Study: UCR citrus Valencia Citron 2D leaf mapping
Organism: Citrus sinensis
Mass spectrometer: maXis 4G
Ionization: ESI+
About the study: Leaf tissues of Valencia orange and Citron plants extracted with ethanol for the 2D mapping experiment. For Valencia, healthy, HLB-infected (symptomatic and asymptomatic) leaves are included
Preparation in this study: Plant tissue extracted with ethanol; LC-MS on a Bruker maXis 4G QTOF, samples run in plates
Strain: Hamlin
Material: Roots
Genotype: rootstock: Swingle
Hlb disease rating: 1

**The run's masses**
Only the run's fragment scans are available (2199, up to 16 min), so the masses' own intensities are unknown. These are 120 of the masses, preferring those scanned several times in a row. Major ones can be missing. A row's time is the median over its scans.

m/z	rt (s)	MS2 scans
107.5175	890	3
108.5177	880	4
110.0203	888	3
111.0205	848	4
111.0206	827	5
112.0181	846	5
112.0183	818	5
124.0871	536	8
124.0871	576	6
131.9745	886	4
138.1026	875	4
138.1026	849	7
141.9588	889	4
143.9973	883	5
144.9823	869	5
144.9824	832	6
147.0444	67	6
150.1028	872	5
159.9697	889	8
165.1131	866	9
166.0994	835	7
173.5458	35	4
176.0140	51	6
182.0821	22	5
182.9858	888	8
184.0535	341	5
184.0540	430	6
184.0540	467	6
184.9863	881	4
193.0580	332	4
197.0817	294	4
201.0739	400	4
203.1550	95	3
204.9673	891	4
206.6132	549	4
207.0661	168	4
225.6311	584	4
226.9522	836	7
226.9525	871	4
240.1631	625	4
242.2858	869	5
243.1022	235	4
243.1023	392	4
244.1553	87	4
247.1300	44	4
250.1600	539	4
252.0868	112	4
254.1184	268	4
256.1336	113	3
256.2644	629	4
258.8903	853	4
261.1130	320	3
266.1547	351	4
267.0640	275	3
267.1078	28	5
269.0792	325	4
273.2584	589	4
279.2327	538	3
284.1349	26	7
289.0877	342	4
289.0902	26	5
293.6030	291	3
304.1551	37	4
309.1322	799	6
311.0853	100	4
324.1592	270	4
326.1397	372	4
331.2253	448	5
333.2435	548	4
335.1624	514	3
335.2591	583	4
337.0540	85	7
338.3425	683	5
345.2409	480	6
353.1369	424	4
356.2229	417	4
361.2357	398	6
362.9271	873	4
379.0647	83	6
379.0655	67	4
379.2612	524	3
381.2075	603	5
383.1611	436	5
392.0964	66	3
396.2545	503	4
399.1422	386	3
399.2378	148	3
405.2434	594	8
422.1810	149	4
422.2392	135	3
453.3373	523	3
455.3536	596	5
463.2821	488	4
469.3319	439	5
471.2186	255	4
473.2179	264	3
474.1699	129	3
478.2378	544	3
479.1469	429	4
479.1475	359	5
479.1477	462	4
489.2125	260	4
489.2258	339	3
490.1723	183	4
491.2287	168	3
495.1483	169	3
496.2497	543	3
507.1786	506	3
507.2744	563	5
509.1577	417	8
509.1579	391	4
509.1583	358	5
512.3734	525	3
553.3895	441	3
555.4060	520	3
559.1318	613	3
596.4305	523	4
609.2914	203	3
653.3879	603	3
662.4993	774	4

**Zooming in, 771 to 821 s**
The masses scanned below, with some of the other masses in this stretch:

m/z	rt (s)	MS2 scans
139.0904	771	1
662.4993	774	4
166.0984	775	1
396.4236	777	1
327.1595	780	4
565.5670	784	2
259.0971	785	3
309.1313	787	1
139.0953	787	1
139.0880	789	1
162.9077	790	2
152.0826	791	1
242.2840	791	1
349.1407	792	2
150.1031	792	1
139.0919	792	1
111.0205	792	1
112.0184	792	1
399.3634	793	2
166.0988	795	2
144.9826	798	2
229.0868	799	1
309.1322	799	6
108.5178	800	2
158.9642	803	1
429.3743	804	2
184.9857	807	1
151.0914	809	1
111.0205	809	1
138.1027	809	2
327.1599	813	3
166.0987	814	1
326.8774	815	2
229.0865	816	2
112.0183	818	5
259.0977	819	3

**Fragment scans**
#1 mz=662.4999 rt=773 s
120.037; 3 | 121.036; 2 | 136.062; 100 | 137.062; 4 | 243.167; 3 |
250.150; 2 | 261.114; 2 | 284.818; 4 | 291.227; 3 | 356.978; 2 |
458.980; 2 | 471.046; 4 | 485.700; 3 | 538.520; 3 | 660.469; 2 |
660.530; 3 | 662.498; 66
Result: C40H64N5O3+; most likely C40H63N5O3 as [M+H]+. No structure assigned. A better scan would help confirm this.
Possible structures for C40H63N5O3 [M+H]+ (probability): adenosylhopane, CC(CCC1OC(n2cnc3c(N)ncnc32)C(O)C1O)C1CCC2(C)C1CCC1(C)C2CCC2C3(C)CCCC(C)(C)C3CCC21C, p=0.24; CC(CCC1OC(n2cnc3c(N)ncnc32)C(O)C1O)C1CC2CCC3(C)C(CCC4C5(C)CCCC(C)(C)C5CCC43C)C2(C)C1, p=0.12; none of these, p=0.64

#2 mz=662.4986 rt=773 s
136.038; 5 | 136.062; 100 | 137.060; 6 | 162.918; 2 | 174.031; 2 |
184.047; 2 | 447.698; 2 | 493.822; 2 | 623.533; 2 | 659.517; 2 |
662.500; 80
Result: Best ion formula, uncertain: C40H64N5O3+. A better scan would help confirm this.
Possible structures for C40H63N5O3 [M+H]+ (probability): adenosylhopane, CC(CCC1OC(n2cnc3c(N)ncnc32)C(O)C1O)C1CCC2(C)C1CCC1(C)C2CCC2C3(C)CCCC(C)(C)C3CCC21C, p=0.24; CC(CCC1OC(n2cnc3c(N)ncnc32)C(O)C1O)C1CC2CCC3(C)C(CCC4C5(C)CCCC(C)(C)C5CCC43C)C2(C)C1, p=0.08; none of these, p=0.68

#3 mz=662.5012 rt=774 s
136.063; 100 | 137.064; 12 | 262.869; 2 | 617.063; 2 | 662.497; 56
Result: Best ion formula, uncertain: C40H64N5O3+. A better scan would help confirm this.

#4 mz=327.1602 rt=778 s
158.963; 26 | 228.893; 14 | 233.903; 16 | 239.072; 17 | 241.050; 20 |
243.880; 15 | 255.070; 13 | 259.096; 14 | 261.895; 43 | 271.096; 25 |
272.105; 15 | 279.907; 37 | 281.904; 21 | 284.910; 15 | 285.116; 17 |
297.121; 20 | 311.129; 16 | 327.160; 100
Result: Neutral losses: C4H8 to 271.096, C5H8 to 259.096. Best ion formula, uncertain: C20H23O4+. A better scan would help confirm this. Some main peaks are unassigned, so the spectrum may be mixed.

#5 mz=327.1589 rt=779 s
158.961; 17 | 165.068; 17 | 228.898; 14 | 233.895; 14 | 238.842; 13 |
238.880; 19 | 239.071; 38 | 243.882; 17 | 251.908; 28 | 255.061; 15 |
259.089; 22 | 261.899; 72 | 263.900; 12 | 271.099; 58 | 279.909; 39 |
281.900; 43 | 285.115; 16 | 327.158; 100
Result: Best ion formula, uncertain: C20H23O4+. Some main peaks are unassigned, so the spectrum may be mixed.

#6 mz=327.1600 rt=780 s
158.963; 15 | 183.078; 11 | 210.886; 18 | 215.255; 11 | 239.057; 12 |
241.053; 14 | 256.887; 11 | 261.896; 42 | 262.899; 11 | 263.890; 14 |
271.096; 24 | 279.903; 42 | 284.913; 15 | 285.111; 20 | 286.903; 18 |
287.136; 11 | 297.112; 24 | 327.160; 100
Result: Neutral losses: C4H8 to 271.096. Best ion formula, uncertain: C20H23O4+. A better scan would help confirm this. Some main peaks are unassigned, so the spectrum may be mixed.

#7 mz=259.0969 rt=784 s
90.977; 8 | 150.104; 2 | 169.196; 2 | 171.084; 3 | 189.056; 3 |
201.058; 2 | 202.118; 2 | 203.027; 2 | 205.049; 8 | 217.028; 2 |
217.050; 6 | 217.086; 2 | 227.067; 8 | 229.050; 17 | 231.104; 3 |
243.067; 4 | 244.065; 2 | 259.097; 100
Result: Neutral losses: C2H2O to 217.086, C3H6 to 217.050. Composition C15H15O4+; not identified further.

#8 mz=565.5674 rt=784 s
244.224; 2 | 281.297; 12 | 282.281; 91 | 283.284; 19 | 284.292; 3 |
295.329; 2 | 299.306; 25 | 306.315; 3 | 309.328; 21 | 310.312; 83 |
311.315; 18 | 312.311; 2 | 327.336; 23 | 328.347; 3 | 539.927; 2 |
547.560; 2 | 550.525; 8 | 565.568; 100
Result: [M+H]+ of C36H72N2O2; probably N-[2-(hexadecanoylamino)ethyl]octadecanamide, CCCCCCCCCCCCCCCCCC(=O)NCCNC(=O)CCCCCCCCCCCCCCC or a near isomer.

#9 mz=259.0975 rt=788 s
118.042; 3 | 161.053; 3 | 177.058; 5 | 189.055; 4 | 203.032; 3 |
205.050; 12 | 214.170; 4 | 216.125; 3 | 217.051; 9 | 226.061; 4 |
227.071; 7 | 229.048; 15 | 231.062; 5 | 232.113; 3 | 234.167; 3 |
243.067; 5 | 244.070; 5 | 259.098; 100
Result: Neutral losses: CH4O to 227.071, C3H6 to 217.051. Composition C15H15O4+; not identified further.

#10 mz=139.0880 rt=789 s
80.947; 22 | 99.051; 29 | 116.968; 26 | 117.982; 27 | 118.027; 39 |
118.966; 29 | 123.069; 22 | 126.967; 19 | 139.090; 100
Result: Best ion formula, uncertain: C7H11N2O+. A better scan would help confirm this.

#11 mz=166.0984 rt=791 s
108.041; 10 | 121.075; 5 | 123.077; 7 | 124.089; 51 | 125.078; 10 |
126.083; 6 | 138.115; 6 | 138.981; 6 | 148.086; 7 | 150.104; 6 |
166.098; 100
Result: Neutral losses: C2H2O to 124.089. Best ion formula, uncertain: C8H12N3O+. A better scan would help confirm this.

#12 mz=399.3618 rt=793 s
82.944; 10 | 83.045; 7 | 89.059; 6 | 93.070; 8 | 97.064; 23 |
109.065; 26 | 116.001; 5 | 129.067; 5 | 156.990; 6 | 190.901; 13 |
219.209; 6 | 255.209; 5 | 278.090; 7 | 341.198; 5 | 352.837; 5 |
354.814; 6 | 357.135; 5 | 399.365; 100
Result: Best ion formula, uncertain: C28H47O+.

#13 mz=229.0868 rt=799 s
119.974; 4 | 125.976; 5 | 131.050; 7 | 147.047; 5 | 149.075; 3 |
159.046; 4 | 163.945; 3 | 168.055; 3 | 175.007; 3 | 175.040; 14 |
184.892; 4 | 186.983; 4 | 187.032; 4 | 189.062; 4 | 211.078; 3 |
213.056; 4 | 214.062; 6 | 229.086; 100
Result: Assigned product ions: 213.056 C13H9O3+, 175.040 C10H7O3+, 131.050 C9H7O+. Best ion formula, uncertain: C14H13O3+.

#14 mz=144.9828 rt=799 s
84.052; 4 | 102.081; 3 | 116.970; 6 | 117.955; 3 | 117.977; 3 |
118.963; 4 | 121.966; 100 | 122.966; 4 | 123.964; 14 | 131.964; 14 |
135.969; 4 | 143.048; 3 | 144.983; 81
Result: Likely inorganic or metal-containing ion.

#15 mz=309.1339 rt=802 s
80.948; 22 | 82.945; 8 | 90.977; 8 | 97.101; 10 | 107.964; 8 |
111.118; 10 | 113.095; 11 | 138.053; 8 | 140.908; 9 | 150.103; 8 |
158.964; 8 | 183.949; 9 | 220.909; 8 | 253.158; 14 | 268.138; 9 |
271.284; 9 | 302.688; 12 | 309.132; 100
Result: Best ion formula, uncertain: C16H21O6+. The call may need more than this one scan.

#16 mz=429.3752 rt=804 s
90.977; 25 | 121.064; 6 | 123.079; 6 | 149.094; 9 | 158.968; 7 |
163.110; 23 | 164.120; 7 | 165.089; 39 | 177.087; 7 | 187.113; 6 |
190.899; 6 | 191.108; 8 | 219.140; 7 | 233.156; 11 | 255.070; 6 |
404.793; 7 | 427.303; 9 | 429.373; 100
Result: Composition C29H49O2+; not identified further. A better scan would help confirm this.

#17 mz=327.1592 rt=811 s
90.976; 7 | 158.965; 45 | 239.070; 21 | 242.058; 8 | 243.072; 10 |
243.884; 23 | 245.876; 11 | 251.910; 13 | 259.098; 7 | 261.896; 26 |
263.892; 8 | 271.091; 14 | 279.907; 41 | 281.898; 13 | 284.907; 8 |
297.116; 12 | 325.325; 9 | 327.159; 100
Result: Neutral losses: C5H8 to 259.098. Fragments: 259.098 C15H15O4+, 239.070 C15H11O3+. Best ion formula, uncertain: C20H23O4+. Some main peaks are unassigned, so the spectrum may be mixed.

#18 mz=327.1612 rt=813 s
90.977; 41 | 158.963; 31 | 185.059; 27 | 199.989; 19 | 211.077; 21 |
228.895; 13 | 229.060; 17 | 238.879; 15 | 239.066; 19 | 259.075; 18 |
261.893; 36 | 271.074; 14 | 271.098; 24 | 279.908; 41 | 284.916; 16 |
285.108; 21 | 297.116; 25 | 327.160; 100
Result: Neutral losses: C4H8 to 271.098. Best ion formula, uncertain: C20H23O4+. A better scan would help confirm this. Some main peaks are unassigned, so the spectrum may be mixed.

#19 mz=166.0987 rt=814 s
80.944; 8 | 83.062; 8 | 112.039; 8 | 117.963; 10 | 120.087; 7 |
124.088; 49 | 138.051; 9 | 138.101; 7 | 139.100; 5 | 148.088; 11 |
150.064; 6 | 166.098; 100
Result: Neutral losses: H2O to 148.088, C2H2O to 124.088. Best ion formula, uncertain: C8H12N3O+. A better scan would help confirm this.
Possible structures for C8H11N3O [M+H]+ (probability): N-(2,5-dimethylpyrimidin-4-yl)acetamide, CC(=O)Nc1nc(C)ncc1C (in silico), p=0.05; N-(2,6-dimethylpyrimidin-4-yl)acetamide, CC(=O)Nc1cc(C)nc(C)n1 (in silico), p=0.04; N-(4,6-dimethylpyrimidin-2-yl)acetamide, CC(=O)Nc1nc(C)cc(C)n1, p=0.04; none of these, p=0.87

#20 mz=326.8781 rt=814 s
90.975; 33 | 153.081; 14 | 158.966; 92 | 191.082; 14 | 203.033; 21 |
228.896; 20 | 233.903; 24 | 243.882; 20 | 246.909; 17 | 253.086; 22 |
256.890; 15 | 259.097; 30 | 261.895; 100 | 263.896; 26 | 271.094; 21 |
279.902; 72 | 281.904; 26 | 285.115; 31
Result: Likely inorganic or metal-containing ion. A better scan would help confirm this.

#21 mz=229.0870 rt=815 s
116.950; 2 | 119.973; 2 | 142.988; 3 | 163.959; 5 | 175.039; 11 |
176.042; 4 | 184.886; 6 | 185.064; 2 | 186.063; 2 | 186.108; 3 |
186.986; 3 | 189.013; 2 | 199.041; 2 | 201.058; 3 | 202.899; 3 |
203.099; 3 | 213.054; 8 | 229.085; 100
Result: Best ion formula, uncertain: C14H13O3+.

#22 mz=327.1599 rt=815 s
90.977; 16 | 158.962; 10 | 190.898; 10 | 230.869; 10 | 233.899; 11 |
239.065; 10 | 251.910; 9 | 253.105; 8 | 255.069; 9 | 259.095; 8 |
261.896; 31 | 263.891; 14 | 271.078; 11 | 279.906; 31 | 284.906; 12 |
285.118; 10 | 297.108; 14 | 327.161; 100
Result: Best ion formula, uncertain: C20H23O4+. A better scan would help confirm this. Some main peaks are unassigned, so the spectrum may be mixed.

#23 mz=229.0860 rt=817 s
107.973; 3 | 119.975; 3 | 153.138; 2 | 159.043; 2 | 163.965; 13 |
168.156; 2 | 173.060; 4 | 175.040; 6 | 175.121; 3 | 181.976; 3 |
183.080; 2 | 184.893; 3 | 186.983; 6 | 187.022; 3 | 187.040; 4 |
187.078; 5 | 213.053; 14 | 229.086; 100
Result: Neutral losses: C3H6 to 187.040, CH2O2 to 183.080. Composition C14H13O3+; not identified further.

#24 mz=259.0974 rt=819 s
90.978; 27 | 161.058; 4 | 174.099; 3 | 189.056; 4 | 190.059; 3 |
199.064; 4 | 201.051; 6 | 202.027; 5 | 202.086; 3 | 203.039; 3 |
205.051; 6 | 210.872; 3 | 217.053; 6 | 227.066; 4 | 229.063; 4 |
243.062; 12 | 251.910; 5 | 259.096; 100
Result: Composition C15H15O4+; not identified further. A better scan would help confirm this.

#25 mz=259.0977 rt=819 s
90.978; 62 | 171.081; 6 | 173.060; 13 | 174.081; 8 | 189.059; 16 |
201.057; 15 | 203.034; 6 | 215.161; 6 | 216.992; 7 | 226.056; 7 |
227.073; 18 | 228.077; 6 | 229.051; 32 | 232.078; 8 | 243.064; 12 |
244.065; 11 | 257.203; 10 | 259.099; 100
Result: Neutral losses: CH4O to 227.073. Assigned product ions: 243.064 C14H11O4+, 229.051 C13H9O4+, 203.034 C11H7O4+, 173.060 C11H9O2+, 171.081 C12H11O+. C15H15O4+; most likely C15H14O4 as [M+H]+. No structure assigned.

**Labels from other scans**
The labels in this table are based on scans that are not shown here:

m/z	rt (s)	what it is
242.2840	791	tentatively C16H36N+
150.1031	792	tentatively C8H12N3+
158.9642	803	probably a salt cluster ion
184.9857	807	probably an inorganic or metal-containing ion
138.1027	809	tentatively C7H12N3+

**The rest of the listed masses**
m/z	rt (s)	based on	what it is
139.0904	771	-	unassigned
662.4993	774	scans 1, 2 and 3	probably C40H63N5O3 [M+H]+
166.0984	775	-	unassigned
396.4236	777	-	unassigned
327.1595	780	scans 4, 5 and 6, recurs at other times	tentatively C20H23O4+ (the spectrum may be mixed) (perhaps background, or a peak's tail)
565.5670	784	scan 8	likely N-[2-(hexadecanoylamino)ethyl]octadecanamide or an isomer, C36H72N2O2 [M+H]+, usually a lab contaminant
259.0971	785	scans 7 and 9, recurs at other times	probably C15H15O4+ (perhaps background, or a peak's tail)
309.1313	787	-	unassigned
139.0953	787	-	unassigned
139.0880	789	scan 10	tentatively C7H11N2O+
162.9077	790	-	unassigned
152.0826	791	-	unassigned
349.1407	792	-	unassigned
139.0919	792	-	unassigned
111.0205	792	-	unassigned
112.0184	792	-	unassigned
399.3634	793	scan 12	tentatively C28H47O+
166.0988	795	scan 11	tentatively C8H12N3O+
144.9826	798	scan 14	probably an inorganic or metal-containing ion
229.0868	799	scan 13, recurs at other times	tentatively C14H13O3+ (perhaps background, or a peak's tail)
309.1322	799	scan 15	tentatively C16H21O6+
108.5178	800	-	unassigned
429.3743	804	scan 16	probably C29H49O2+
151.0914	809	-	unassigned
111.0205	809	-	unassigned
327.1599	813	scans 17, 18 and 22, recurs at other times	tentatively C20H23O4+ (the spectrum may be mixed) (perhaps background, or a peak's tail)
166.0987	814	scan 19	tentatively C8H12N3O+
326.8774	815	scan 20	probably an inorganic or metal-containing ion
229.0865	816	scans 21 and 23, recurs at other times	tentatively C14H13O3+ (perhaps background, or a peak's tail)
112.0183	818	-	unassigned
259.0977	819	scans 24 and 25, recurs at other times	probably C15H14O4 [M+H]+ (perhaps background, or a peak's tail)